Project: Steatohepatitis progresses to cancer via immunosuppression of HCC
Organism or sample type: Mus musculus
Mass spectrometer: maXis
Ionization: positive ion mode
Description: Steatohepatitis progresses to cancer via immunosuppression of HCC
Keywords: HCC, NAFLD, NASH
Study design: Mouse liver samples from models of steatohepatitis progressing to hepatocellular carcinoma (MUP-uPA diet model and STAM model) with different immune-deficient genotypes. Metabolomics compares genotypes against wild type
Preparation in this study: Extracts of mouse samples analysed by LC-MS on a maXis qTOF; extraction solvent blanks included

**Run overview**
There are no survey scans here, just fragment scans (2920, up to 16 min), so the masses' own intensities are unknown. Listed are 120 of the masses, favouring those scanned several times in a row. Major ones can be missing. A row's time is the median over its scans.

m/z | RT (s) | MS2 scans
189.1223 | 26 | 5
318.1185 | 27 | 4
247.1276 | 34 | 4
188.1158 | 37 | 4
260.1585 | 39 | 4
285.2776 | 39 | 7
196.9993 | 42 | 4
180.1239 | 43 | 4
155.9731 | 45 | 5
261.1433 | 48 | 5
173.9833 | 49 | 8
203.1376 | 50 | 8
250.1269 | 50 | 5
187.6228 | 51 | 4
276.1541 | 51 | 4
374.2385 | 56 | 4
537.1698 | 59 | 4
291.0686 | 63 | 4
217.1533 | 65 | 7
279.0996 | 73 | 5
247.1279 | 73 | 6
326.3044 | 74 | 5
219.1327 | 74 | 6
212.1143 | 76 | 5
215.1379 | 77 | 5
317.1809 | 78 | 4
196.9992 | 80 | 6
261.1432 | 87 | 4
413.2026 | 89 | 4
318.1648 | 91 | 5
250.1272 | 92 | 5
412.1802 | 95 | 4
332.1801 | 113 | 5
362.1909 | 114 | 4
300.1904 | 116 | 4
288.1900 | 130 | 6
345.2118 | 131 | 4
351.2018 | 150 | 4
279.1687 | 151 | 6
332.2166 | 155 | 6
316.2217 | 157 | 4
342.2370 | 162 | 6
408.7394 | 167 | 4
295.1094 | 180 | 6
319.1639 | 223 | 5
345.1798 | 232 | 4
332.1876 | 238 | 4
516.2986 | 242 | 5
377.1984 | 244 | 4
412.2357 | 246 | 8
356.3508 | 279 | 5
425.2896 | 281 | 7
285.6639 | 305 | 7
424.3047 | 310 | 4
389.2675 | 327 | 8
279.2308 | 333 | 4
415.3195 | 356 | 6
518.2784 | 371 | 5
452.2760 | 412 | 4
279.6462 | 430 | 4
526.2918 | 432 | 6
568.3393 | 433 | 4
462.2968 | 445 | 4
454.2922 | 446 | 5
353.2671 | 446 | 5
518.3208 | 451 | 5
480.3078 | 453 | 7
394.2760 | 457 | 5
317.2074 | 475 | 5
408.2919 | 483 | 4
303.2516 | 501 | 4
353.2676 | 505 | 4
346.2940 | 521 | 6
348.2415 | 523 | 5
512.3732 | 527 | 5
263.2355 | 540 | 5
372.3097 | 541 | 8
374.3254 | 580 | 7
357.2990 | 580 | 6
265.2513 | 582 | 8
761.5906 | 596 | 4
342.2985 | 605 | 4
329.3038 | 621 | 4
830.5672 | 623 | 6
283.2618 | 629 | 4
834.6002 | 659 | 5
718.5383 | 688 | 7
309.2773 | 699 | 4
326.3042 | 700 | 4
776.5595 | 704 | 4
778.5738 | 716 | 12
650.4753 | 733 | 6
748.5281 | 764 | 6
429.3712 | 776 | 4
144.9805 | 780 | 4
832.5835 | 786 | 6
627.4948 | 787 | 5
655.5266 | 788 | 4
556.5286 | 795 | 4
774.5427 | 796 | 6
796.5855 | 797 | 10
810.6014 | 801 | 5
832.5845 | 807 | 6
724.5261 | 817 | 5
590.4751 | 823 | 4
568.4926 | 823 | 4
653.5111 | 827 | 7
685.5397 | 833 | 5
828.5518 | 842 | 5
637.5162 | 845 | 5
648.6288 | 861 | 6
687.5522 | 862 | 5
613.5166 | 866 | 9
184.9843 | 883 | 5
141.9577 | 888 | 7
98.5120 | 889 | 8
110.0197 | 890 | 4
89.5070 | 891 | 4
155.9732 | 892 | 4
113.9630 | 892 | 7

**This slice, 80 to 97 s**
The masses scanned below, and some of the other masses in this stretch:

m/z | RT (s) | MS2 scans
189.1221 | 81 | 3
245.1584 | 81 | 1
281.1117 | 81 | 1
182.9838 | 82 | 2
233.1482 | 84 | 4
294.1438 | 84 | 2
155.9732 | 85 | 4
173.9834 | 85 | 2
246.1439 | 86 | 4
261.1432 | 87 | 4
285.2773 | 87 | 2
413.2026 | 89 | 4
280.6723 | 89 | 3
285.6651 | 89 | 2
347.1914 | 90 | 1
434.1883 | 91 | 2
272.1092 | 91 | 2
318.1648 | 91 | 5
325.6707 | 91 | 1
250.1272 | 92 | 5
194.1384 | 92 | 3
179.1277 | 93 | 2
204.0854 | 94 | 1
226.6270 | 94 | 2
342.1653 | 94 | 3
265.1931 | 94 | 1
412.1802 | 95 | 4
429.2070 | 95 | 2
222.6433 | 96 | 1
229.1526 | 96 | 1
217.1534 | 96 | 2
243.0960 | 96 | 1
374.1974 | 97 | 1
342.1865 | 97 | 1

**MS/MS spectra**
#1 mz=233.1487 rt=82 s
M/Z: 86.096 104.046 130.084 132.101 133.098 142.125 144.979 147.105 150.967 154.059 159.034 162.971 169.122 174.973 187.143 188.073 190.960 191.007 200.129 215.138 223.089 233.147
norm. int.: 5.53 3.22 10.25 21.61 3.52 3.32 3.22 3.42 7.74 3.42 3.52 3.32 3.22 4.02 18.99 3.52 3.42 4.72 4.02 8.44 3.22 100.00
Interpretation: C10H21N2O4+; most likely C10H20N2O4 as [M+H]+. No structure assigned.

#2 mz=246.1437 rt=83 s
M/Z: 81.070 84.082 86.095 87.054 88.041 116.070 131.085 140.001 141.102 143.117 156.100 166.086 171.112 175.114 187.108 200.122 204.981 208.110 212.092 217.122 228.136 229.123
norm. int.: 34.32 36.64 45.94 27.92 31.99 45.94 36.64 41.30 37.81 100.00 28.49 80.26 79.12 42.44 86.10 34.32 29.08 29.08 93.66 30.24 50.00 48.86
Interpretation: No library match. Formula candidates: C10H20N3O4+ 0.58. Top candidate: [M+H]+ of C10H19N3O4. If C10H20N3O4+: peaks explained: 187.108 C8H15N2O3+, 171.112 C8H15N2O2+, 166.086 C9H12NO2+, 156.100 C8H14NO2+, 143.117 C7H15N2O+, 141.102 C7H13N2O+, 116.070 C5H10NO2+, 87.054 C3H7N2O+, 86.095 C5H12N+, 81.070 C6H9+. Neutral losses: C2H5NO2 to 171.112.

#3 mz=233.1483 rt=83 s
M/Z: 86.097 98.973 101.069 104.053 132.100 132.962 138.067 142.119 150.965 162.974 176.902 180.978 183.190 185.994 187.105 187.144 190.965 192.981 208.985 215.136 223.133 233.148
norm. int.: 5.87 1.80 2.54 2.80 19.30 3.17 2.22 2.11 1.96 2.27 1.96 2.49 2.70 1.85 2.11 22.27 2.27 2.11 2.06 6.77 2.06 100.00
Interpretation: C10H21N2O4+; most likely C10H20N2O4 as [M+H]+. No structure assigned. Likely class: Carboxylic acids and derivatives.
Chance of each structure for C10H20N2O4 [M+H]+:
2-[(3-amino-2-hydroxybutanoyl)amino]-4-methylpentanoic acid, CC(C)CC(NC(=O)C(O)C(C)N)C(=O)O (0.14)
Threonylleucine, CC(C)CC(NC(=O)C(N)C(C)O)C(=O)O (0.03)
other (0.83)
Fragment ions:
m/z 233.148 precursor
m/z 215.136 C10H19N2O3+ (loss of H2O)
m/z 187.144 C9H19N2O2+ (loss of CH2O2)
m/z 187.105 C8H15N2O3+ (loss of C2H6O)
m/z 132.100 C6H14NO2+
m/z 101.069 C4H9N2O+
m/z 86.097 C5H12N+

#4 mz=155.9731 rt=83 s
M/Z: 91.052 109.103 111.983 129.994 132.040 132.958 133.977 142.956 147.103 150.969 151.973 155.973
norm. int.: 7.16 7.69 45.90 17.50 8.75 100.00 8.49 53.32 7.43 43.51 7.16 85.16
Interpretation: Likely inorganic or metal-containing ion.

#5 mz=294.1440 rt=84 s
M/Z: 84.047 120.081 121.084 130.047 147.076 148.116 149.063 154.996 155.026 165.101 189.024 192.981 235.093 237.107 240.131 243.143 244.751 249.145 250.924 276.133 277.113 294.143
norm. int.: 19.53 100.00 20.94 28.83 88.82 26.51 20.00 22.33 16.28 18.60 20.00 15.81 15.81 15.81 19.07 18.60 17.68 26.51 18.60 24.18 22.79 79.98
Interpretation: [M+H]+ of C14H19N3O4; a weak lead is Phe-Gln, NC(=O)CCC(NC(=O)C(N)Cc1ccccc1)C(=O)O or something close to it.

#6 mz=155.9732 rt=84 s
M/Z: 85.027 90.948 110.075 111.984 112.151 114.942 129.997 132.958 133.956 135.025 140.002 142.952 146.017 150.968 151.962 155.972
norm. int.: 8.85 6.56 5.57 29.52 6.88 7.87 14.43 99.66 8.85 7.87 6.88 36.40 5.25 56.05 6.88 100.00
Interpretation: Likely inorganic or metal-containing ion.

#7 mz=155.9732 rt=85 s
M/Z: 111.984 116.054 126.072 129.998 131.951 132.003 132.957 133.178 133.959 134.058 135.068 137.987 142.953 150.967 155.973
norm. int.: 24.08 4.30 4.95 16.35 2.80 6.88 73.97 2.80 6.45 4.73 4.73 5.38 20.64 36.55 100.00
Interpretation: Likely inorganic or metal-containing ion.

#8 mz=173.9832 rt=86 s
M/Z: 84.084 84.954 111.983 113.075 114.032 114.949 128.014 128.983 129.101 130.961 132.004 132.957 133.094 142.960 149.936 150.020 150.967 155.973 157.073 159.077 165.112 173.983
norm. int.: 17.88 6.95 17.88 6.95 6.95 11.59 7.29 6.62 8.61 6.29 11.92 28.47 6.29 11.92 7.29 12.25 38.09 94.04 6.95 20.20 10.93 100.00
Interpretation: Likely inorganic or metal-containing ion. A better scan would help confirm this.

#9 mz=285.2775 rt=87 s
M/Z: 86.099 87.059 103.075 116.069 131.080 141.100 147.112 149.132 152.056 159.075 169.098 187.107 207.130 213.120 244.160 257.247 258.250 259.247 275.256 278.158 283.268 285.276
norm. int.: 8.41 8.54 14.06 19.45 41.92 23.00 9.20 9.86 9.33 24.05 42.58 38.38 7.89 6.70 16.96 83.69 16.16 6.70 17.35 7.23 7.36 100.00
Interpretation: [M+H]+ of C18H36O2; a weak lead is ethyl hexadecanoate, CCCCCCCCCCCCCCCC(=O)OCC or something close to it.

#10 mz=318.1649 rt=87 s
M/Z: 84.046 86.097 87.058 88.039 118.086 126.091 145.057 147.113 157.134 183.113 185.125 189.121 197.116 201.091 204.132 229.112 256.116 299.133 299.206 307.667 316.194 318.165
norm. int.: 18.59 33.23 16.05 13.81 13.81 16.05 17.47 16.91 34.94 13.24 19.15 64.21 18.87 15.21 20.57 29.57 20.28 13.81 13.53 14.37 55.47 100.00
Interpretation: Ion formula C13H24N3O6+; adduct and structure open. A better scan would help confirm this.

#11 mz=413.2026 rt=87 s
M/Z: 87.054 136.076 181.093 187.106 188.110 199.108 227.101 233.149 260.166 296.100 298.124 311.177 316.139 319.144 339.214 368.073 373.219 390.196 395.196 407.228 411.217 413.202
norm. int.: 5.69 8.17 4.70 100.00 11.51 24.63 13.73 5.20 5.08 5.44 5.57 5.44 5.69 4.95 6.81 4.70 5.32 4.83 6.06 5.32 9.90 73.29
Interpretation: C18H29N4O7+; most likely C18H28N4O7 as [M+H]+. No structure assigned. A better scan would help confirm this.
Chance of each structure for C18H28N4O7 [M+H]+:
CC(NC(=O)C1CCCN1C(=O)C(CCC(=O)O)NC(=O)C1CCCN1)C(=O)O (in silico) (0.18)
other (0.82)
Fragment ions:
m/z 413.202 precursor
m/z 316.139 C14H22NO7+ (loss of C4H7N3)
m/z 298.124 C14H20NO6+
m/z 296.100 C16H14N3O3+
m/z 233.149 C10H21N2O4+
m/z 227.101 C10H15N2O4+
m/z 199.108 C9H15N2O3+
m/z 187.106 C8H15N2O3+
m/z 181.093 C4H13N4O4+
m/z 136.076 C8H10NO+
m/z 87.054 C3H7N2O+

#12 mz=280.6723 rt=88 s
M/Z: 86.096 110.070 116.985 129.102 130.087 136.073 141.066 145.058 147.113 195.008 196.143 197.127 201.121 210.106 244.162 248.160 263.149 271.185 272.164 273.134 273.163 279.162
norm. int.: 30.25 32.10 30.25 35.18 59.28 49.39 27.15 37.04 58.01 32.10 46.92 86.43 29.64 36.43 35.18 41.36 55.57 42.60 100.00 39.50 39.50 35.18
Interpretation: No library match. Formula: undetermined.

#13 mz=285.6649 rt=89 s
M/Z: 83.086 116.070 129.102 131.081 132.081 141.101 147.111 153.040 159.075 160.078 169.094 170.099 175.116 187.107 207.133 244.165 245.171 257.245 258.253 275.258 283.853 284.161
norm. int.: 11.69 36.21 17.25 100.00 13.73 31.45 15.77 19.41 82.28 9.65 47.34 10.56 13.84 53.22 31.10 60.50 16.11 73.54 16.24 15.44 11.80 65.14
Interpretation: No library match. Formula: undetermined. Fragments with one fitting formula: 83.086 C6H11+.

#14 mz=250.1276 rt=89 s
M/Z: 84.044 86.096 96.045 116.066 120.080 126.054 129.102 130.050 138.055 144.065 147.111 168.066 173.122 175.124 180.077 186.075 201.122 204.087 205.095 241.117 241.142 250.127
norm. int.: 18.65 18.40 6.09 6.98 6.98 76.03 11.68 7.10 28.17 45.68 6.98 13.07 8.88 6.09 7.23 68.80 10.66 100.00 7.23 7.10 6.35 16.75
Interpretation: [M+H]+ of C10H19NO6; best candidate, uncertain: CCOC1OC(CO)C(O)C(O)C1NC(C)=O. Likely class: Organooxygen compounds.
Chance of each structure for C10H19NO6 [M+H]+:
CCOC1OC(CO)C(O)C(O)C1NC(C)=O (0.59)
other (0.41)
Fragment ions:
m/z 250.127 precursor
m/z 204.087 C8H14NO5+ (loss of C2H6O)
m/z 186.075 C8H12NO4+
m/z 168.066 C8H10NO3+
m/z 144.065 C6H10NO3+
m/z 138.055 C7H8NO2+
m/z 130.050 C5H8NO3+
m/z 126.054 C6H8NO2+
m/z 120.080 C8H10N+
m/z 96.045 C5H6NO+
m/z 86.096 C5H12N+
m/z 84.044 C4H6NO+

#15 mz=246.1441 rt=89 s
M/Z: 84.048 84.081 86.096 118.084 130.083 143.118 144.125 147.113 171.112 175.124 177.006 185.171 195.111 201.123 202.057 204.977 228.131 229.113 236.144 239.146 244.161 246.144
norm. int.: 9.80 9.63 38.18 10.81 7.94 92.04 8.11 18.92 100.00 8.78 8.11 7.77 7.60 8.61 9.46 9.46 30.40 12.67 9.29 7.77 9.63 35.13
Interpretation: C10H20N3O4+; most likely C10H19N3O4 as [M+H]+. No structure assigned. A better scan would help confirm this.
Fragment ions:
m/z 246.144 precursor
m/z 201.123 C9H17N2O3+ (loss of CH3NO)
m/z 171.112 C8H15N2O2+ (loss of C2H5NO2)
m/z 147.113 C6H15N2O2+ (loss of C4H5NO2)
m/z 143.118 C7H15N2O+
m/z 86.096 C5H12N+
m/z 84.081 C5H10N+

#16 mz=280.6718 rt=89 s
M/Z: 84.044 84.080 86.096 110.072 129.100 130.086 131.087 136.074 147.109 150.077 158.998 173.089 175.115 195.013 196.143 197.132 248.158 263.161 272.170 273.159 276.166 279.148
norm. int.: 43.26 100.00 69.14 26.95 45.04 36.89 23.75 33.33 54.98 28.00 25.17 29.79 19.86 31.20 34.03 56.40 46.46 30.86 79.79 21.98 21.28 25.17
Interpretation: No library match. Formula: undetermined.

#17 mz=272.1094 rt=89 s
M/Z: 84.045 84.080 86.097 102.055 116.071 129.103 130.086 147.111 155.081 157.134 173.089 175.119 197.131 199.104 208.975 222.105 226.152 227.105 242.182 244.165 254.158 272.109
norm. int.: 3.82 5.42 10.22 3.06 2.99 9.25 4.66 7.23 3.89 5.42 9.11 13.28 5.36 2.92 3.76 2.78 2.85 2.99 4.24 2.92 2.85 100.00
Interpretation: Appears at about the same time as scan 14, and the two masses fit one molecule, C10H19NO6, as [M+H]+ there and [M+Na]+ here. So this ion is probably C10H19NNaO6+.

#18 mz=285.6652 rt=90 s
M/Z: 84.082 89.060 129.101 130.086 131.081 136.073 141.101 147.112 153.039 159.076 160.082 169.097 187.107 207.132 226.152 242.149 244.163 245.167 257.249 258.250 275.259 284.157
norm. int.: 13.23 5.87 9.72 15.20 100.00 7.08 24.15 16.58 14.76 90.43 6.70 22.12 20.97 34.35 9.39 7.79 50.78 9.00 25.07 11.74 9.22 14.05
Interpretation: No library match. Formula: undetermined. Fragments with one fitting formula: 84.082 C5H10N+.

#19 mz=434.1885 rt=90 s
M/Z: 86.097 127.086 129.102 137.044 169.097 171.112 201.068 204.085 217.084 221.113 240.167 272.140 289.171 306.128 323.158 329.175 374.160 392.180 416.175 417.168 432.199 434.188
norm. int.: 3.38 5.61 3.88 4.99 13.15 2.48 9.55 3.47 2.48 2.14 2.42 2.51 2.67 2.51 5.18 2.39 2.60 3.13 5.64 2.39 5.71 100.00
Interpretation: C17H32N5O4S2+; most likely C17H31N5O4S2 as [M+H]+. No structure assigned. A better scan would help confirm this.
Fragment ions:
m/z 434.188 precursor
m/z 416.175 C17H30N5O3S2+ (loss of H2O)
m/z 392.180 C15H30N5O3S2+ (loss of C2H2O)
m/z 323.158 C12H27N4O2S2+
m/z 289.171 C12H25N4O2S+
m/z 221.113 C9H21N2S2+
m/z 217.084 C13H13O3+
m/z 171.112 C8H15N2O2+
m/z 169.097 C8H13N2O2+
m/z 129.102 C6H13N2O+
m/z 127.086 C6H11N2O+
m/z 86.097 C5H12N+

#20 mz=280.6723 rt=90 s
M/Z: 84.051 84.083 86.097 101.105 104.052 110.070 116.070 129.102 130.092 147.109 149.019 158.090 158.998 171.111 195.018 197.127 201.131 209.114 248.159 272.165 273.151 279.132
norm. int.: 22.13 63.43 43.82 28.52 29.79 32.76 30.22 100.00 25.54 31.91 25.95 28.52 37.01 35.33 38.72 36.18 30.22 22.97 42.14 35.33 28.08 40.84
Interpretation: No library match. Formula: undetermined.

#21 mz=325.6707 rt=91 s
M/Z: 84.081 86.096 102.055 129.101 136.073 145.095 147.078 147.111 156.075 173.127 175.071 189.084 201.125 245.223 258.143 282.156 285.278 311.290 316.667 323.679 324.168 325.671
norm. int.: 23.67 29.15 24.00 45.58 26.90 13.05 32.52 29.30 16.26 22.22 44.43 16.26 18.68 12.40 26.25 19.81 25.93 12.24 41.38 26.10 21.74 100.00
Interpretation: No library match. Formula: undetermined. Fragments with one fitting formula: 102.055 C4H8NO2+, 86.096 C5H12N+, 84.081 C5H10N+. Commonly read as 86.096 (leucine or isoleucine immonium), 84.081 (lysine or pipecolate immonium), though other structures fit.

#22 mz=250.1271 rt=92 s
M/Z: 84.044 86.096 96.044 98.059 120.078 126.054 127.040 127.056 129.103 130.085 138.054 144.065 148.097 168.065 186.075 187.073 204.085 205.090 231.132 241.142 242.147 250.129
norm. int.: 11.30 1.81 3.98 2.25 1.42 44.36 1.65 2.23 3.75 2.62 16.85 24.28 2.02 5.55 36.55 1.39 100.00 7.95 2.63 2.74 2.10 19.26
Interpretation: [M+H]+ of C10H19NO6; best candidate, uncertain: CCOC1OC(CO)C(O)C(O)C1NC(C)=O. Likely class: Organooxygen compounds.
Chance of each structure for C10H19NO6 [M+H]+:
CCOC1OC(CO)C(O)C(O)C1NC(C)=O (0.62)
other (0.38)
Fragment ions:
m/z 250.129 precursor
m/z 204.085 C8H14NO5+ (loss of C2H6O)
m/z 186.075 C8H12NO4+
m/z 168.065 C8H10NO3+
m/z 144.065 C6H10NO3+
m/z 138.054 C7H8NO2+
m/z 126.054 C6H8NO2+
m/z 84.044 C4H6NO+

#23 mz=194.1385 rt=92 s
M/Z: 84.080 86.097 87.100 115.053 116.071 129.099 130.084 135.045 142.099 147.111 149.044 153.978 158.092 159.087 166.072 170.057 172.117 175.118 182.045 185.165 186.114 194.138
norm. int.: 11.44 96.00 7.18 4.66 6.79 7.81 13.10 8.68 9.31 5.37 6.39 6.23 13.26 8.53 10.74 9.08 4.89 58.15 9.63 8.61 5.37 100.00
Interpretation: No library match. Formula candidates: C8H20NO4+ 0.43. Fragments with one fitting formula: 86.097 C5H12N+. Commonly read as 86.097 (leucine or isoleucine immonium), though other structures fit.

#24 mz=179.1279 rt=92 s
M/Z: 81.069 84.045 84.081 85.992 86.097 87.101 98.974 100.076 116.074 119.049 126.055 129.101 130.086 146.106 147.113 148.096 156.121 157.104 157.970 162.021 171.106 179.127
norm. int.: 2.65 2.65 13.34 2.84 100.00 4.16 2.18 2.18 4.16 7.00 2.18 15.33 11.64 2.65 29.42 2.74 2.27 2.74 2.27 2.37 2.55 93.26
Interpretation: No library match. Formula: undetermined. Fragments with one fitting formula: 86.097 C5H12N+, 84.081 C5H10N+. Commonly read as 86.097 (leucine or isoleucine immonium), though other structures fit.

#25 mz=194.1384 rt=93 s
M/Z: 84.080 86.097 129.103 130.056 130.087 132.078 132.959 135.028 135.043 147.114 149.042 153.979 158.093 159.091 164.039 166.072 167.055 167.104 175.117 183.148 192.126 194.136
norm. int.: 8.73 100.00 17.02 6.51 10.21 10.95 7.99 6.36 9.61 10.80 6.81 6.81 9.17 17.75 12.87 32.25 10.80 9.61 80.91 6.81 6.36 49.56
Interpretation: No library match. Formula: undetermined. Fragments with one fitting formula: 86.097 C5H12N+. Commonly read as 86.097 (leucine or isoleucine immonium), though other structures fit.

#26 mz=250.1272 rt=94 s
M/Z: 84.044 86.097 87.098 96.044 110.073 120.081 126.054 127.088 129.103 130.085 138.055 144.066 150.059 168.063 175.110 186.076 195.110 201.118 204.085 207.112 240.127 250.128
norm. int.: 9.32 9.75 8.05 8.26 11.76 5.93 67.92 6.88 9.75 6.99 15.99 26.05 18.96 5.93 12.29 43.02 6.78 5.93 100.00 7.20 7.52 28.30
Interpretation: [M+H]+ of C10H19NO6; best candidate, uncertain: CCOC1OC(CO)C(O)C(O)C1NC(C)=O. Likely class: Organooxygen compounds.
Chance of each structure for C10H19NO6 [M+H]+:
CCOC1OC(CO)C(O)C(O)C1NC(C)=O (0.56)
other (0.44)
Fragment ions:
m/z 250.128 precursor
m/z 204.085 C8H14NO5+ (loss of C2H6O)
m/z 186.076 C8H12NO4+
m/z 168.063 C8H10NO3+
m/z 144.066 C6H10NO3+
m/z 138.055 C7H8NO2+
m/z 130.085 C6H12NO2+
m/z 126.054 C6H8NO2+
m/z 120.081 C8H10N+
m/z 96.044 C5H6NO+
m/z 86.097 C5H12N+
m/z 84.044 C4H6NO+

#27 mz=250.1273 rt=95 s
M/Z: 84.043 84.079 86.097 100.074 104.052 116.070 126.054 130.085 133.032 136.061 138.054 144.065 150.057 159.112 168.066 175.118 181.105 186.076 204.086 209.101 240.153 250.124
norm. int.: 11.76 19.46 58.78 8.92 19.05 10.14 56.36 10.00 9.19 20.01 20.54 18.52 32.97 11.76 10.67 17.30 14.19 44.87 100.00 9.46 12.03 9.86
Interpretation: Tentative composition C10H20NO6+.
Chance of each structure for C10H19NO6 [M+H]+:
CCOC1OC(CO)C(O)C(O)C1NC(C)=O (0.38)
COC1OC(CO)C(O)C(OC)C1NC(C)=O (0.05)
other (0.57)
Fragment ions:
m/z 209.101 C8H17O6+ (loss of C2H3N)
m/z 204.086 C8H14NO5+ (loss of C2H6O)
m/z 186.076 C8H12NO4+
m/z 181.105 C7H17O5+ (loss of C3H3NO)
m/z 168.066 C8H10NO3+
m/z 144.065 C6H10NO3+
m/z 138.054 C7H8NO2+
m/z 136.061 C4H10NO4+
m/z 130.085 C6H12NO2+
m/z 126.054 C6H8NO2+
m/z 116.070 C5H10NO2+
m/z 100.074 C5H10NO+
m/z 86.097 C5H12N+
m/z 84.079 C5H10N+
m/z 84.043 C4H6NO+

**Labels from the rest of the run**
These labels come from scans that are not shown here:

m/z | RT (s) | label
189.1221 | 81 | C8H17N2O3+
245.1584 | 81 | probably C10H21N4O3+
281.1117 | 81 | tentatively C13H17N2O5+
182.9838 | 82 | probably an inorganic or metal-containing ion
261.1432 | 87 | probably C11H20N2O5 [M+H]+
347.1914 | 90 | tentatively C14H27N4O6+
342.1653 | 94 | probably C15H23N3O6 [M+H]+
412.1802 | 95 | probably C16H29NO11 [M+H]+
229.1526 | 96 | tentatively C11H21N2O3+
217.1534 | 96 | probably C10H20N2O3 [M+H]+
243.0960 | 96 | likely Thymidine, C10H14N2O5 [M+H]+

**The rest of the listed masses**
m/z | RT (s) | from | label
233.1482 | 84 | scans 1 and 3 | probably C10H20N2O4 [M+H]+
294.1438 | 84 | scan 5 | tentatively Phe-Gln or an isomer, C14H19N3O4 [M+H]+
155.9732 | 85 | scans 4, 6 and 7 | probably an inorganic or metal-containing ion
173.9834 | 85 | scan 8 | probably an inorganic or metal-containing ion
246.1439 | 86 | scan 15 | probably C10H19N3O4 [M+H]+
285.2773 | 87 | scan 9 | tentatively ethyl hexadecanoate or an isomer, C18H36O2 [M+H]+
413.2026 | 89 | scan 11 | probably C18H28N4O7 [M+H]+
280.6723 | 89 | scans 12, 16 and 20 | no label
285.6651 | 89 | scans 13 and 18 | no label
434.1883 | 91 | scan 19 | probably C17H31N5O4S2 [M+H]+
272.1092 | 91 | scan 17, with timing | probably [M+Na]+ of the molecule that gives 250.1272 (tentatively CCOC1OC(CO)C(O)C(O)C1NC(C)=O)
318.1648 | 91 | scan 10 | probably C13H24N3O6+
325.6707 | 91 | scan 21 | no label
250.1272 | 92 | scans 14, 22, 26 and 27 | tentatively CCOC1OC(CO)C(O)C(O)C1NC(C)=O, C10H19NO6 [M+H]+
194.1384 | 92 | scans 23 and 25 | no label
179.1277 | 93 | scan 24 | no label
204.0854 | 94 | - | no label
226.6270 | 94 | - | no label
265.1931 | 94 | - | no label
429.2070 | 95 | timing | probably [M+NH4]+ of the molecule that gives 412.1802 (C16H29NO11)
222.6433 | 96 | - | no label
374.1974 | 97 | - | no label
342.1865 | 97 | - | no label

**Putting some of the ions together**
- At 92 s, 2 masses probably come from one molecule, tentatively CCOC1OC(CO)C(O)C(O)C1NC(C)=O (C10H19NO6): 250.1272 [M+H]+ and 272.1092 [M+Na]+.
- At 95 s, 2 masses probably come from one molecule, C16H29NO11: 412.1802 [M+H]+ and 429.2070 [M+NH4]+.